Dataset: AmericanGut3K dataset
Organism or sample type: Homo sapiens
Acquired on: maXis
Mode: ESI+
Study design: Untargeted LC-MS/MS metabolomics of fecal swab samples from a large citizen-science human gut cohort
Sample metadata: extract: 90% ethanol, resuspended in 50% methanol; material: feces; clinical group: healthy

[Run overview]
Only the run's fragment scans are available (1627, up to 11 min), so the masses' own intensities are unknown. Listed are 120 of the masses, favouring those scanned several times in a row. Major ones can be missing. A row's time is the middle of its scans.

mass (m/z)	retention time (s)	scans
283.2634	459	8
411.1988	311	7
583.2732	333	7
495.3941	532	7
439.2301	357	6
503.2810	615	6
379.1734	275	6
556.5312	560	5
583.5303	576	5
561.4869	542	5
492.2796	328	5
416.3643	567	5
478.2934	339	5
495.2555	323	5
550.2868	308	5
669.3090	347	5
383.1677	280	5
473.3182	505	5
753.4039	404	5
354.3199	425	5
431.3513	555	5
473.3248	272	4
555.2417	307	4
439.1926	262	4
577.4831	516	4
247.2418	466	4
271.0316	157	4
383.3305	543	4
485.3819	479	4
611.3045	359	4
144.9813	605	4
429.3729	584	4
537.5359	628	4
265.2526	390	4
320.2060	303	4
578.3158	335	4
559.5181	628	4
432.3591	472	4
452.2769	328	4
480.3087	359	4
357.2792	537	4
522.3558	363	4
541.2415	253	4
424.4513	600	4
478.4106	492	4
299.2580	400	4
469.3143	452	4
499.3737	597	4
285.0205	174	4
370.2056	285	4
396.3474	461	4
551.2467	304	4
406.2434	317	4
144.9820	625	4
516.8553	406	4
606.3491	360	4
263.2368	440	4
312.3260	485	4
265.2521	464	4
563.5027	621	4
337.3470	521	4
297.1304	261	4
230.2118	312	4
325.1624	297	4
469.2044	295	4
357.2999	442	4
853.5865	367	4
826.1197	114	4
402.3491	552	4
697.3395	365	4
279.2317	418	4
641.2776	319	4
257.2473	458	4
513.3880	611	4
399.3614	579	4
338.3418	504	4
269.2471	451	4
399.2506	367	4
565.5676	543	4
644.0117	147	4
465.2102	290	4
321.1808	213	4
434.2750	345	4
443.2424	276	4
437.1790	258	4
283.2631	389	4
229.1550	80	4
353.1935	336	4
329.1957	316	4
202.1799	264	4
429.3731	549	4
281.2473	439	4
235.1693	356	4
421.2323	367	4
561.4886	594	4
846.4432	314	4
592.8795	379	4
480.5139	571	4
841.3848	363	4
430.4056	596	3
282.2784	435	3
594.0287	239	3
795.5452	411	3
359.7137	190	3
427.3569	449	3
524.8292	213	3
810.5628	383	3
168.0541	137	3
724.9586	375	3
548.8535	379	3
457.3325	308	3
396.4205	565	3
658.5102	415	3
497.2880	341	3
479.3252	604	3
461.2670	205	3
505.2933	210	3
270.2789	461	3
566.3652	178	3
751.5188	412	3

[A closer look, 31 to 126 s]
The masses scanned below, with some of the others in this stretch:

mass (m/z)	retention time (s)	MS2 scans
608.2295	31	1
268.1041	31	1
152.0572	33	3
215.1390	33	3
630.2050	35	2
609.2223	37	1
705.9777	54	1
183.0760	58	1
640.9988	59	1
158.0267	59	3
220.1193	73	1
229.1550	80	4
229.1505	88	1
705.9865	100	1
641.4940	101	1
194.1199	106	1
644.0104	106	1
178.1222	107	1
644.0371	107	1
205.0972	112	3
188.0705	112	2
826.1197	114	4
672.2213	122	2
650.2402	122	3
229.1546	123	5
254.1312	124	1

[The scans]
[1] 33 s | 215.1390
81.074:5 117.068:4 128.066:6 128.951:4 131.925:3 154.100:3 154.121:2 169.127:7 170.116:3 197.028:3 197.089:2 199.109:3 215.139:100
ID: Ion formula C10H19N2O3+; adduct and structure open. This scan alone may not settle the call.

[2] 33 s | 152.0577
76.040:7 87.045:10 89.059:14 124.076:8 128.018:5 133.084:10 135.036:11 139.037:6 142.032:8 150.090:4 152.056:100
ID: Tentative composition C5H6N5O+. This scan alone may not settle the call.

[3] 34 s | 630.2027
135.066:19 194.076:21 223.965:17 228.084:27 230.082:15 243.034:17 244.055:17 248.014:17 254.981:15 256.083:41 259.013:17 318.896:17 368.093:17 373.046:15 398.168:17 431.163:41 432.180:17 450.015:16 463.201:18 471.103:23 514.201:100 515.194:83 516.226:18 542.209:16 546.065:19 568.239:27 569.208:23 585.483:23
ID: Tentative composition C27H36NO16+.
Peak formulas, by exact mass: 223.965: C4H2NO10+; 243.034: C6H11O10+; 244.055: C10H12O7+•; 368.093: C13H20O12+•; 373.046: C10H15NO14+•; 432.180: C26H26NO5+; 450.015: C14H12NO16+; 514.201: C24H34O12+•; 515.194: C23H33NO12+•; 569.208: C26H35NO13+•

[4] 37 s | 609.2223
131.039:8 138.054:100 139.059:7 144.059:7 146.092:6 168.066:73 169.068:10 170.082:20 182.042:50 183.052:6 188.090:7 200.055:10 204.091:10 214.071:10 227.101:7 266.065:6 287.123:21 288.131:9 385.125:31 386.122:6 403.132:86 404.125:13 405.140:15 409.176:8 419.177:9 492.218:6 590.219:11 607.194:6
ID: Level 4: C33H34F2N2O5S | [M+H]+.
Peak formulas, by exact mass: 138.054: C7H8NO2+; 170.082: C5H13FNO4+; 182.042: C9H9FNS+; 404.125: C25H20F2NS+; 590.219: C33H35FN2O5S+•

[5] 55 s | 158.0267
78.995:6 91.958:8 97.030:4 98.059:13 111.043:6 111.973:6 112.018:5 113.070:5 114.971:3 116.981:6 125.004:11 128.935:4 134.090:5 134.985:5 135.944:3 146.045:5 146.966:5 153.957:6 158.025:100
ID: Tentative composition C6H8NO2S+. This scan alone may not settle the call.

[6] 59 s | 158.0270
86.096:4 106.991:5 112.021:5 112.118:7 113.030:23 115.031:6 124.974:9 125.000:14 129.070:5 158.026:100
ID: C6H8NO2S+; most likely C6H7NO2S as [M+H]+. No structure assigned.

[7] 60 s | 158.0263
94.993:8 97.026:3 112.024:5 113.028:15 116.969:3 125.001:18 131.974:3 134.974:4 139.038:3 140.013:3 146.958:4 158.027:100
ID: Tentative composition C6H8NO2S+. This scan alone may not settle the call.

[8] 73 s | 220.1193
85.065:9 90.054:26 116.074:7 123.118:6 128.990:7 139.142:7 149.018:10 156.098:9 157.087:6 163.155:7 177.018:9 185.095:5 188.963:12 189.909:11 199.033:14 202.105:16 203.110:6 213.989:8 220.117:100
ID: Ion formula C9H18NO5+; adduct and structure open. This scan alone may not settle the call.

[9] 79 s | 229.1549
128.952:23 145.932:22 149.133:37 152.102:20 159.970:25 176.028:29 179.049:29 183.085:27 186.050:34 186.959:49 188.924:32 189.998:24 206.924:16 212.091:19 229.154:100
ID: Tentative composition C11H21N2O3+. This scan alone may not settle the call. Some main peaks are unassigned, so the spectrum may be mixed.

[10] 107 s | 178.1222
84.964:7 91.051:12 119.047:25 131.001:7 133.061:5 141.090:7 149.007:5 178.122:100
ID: Ion formula C11H16NO+; adduct and structure open.

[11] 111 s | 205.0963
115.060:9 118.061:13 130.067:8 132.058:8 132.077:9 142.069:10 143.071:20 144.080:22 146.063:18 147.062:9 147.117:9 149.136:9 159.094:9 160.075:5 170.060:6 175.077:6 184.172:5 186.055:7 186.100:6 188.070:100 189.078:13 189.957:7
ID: [M+H]+ of C11H12N2O2, probably Tryptophan, NC(Cc1c[nH]c2ccccc12)C(=O)O. Likely class: Indoles and derivatives. This scan alone may not settle the call.
Chance of each structure for C11H12N2O2 [M+H]+: Tryptophan, NC(Cc1c[nH]c2ccccc12)C(=O)O 0.79; something else 0.21
Peak formulas, by exact mass: 144.080: C10H10N+; 160.075: C10H10NO+; 170.060: C11H8NO+; 188.070: C11H10NO2+; 189.078: C11H11NO2+•

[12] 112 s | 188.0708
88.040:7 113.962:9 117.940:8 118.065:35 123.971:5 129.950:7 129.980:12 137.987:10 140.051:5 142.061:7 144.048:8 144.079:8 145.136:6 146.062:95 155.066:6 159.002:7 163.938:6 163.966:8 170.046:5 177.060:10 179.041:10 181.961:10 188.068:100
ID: Comes out with scan 11, and together they fit one molecule, C11H12N2O2, as [M+H]+ there and [M+H-NH3]+ here. From this scan alone: Fragments with one fitting formula: 144.079 C10H10N+, 118.065 C8H8N+. No confident formula. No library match.

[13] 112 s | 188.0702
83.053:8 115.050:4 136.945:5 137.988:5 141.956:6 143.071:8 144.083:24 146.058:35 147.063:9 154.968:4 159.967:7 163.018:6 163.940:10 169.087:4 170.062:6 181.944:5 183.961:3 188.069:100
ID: Elutes with scan 11, and together they fit one molecule, C11H12N2O2, as [M+H]+ there and [M+H-NH3]+ here. The ion is then C11H10NO2+.

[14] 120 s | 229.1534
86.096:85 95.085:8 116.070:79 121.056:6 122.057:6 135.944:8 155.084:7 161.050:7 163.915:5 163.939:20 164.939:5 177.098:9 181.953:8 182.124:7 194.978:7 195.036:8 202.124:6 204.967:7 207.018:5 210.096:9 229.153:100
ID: C11H21N2O3+; most likely C11H20N2O3 as [M+H]+. No structure assigned. Likely class: Carboxylic acids and derivatives. This scan alone may not settle the call.
Chance of each structure for C11H20N2O3 [M+H]+: Leucylproline, CC(C)CC(N)C(=O)N1CCCC1C(=O)O 0.29; H-Ile-Pro-OH, CCC(C)C(N)C(=O)N1CCCC1C(=O)O 0.12; something else 0.59
Peak formulas, by exact mass: 86.096: C5H12N+; 95.085: C7H11+; 116.070: C5H10NO2+; 229.153: precursor

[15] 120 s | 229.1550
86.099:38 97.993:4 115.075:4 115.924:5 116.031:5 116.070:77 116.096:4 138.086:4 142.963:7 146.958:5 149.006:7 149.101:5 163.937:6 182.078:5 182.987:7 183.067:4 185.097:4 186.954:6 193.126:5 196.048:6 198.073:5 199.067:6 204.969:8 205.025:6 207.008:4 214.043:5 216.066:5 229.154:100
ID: C11H21N2O3+; most likely C11H20N2O3 as [M+H]+. No structure assigned. Likely class: Carboxylic acids and derivatives.
Chance of each structure for C11H20N2O3 [M+H]+: H-Ile-Pro-OH, CCC(C)C(N)C(=O)N1CCCC1C(=O)O 0.15; Leucylproline, CC(C)CC(N)C(=O)N1CCCC1C(=O)O 0.08; something else 0.77
Peak formulas, by exact mass: 115.075: C6H11O2+; 116.070: C5H10NO2+; 229.154: precursor

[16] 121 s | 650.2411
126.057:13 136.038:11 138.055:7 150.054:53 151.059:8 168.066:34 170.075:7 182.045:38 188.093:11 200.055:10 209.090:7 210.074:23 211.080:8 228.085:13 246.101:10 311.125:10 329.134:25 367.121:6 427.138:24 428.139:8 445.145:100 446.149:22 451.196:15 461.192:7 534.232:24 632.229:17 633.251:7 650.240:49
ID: Tentative composition C26H40N3O16+.
Peak formulas, by exact mass: 136.038: C7H6NO2+; 138.055: C7H8NO2+; 150.054: C8H8NO2+; 168.066: C8H10NO3+; 188.093: C11H12N2O+•; 200.055: C8H10NO5+; 209.090: C10H13N2O3+; 210.074: C10H12NO4+; 228.085: C10H14NO5+; 246.101: C16H12N3+; 329.134: C14H21N2O7+; 367.121: C14H23O11+; 451.196: C23H31O9+; 461.192: C23H29N2O8+; 534.232: C24H38O13+•; 632.229: C26H38N3O15+; 650.240: precursor

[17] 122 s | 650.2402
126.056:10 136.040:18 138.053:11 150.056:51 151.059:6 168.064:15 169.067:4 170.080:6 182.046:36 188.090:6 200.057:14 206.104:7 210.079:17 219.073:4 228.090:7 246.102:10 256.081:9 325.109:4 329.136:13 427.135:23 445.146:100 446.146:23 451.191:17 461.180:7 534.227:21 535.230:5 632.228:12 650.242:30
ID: Tentative composition C26H40N3O16+.
Peak formulas, by exact mass: 138.053: C7H8NO2+; 168.064: C8H10NO3+; 170.080: C8H12NO3+; 182.046: C11H6N2O+•; 188.090: C8H14NO4+; 200.057: C11H8N2O2+•; 210.079: C13H10N2O+•; 246.102: C16H12N3+; 256.081: C11H14NO6+; 329.136: C19H21O5+; 451.191: C18H31N2O11+; 461.180: C24H29O9+; 534.227: C22H36N3O12+; 632.228: C26H38N3O15+; 650.242: precursor

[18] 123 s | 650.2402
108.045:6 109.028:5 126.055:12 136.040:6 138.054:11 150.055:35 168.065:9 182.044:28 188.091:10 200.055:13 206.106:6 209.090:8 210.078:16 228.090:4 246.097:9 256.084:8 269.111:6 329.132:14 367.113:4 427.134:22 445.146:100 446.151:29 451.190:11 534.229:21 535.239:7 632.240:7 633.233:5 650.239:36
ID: Tentative composition C26H40N3O16+.
Peak formulas, by exact mass: 109.028: C6H5O2+; 126.055: C6H8NO2+; 136.040: C7H6NO2+; 138.054: C7H8NO2+; 150.055: C8H8NO2+; 168.065: C8H10NO3+; 182.044: C8H8NO4+; 188.091: C8H14NO4+; 200.055: C8H10NO5+; 209.090: C10H13N2O3+; 210.078: C13H10N2O+•; 246.097: C10H16NO6+; 269.111: C12H17N2O5+; 427.134: C18H23N2O10+; 451.190: C18H31N2O11+; 534.229: C22H36N3O12+; 535.239: C24H39O13+; 650.239: precursor

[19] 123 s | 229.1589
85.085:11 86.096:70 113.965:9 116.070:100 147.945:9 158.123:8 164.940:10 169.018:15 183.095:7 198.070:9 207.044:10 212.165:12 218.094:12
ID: No confident formula. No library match.

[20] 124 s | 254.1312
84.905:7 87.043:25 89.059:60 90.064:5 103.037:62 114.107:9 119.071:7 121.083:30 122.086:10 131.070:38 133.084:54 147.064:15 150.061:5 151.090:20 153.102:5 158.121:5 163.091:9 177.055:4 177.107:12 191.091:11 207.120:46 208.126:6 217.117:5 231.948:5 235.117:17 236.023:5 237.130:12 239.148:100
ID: No confident formula. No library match.

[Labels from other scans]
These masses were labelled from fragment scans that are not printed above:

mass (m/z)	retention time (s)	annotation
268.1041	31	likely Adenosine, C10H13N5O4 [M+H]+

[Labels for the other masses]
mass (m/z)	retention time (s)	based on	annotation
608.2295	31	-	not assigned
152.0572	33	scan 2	tentatively C5H6N5O+
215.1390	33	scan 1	probably C10H19N2O3+
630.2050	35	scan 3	tentatively C27H36NO16+
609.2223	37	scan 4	probably C33H34F2N2O5S [M+H]+
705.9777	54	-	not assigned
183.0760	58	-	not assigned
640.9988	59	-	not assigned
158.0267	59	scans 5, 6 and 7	probably C6H7NO2S [M+H]+
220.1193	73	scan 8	probably C9H18NO5+
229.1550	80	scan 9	tentatively C11H21N2O3+ (the spectrum may be mixed)
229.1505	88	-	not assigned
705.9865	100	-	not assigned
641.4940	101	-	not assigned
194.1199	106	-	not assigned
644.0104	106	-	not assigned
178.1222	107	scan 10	probably C11H16NO+
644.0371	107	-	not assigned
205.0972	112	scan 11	likely Tryptophan, C11H12N2O2 [M+H]+
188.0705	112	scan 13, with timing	probably [M+H-NH3]+ of the molecule that gives 205.0972 (likely Tryptophan)
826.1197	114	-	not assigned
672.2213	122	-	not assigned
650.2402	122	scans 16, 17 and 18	tentatively C26H40N3O16+
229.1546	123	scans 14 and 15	probably C11H20N2O3 [M+H]+
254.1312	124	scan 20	not assigned

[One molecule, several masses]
- At 112 s, 2 masses probably come from one molecule, likely Tryptophan (C11H12N2O2): 205.0972 [M+H]+ and 188.0705 [M+H-NH3]+.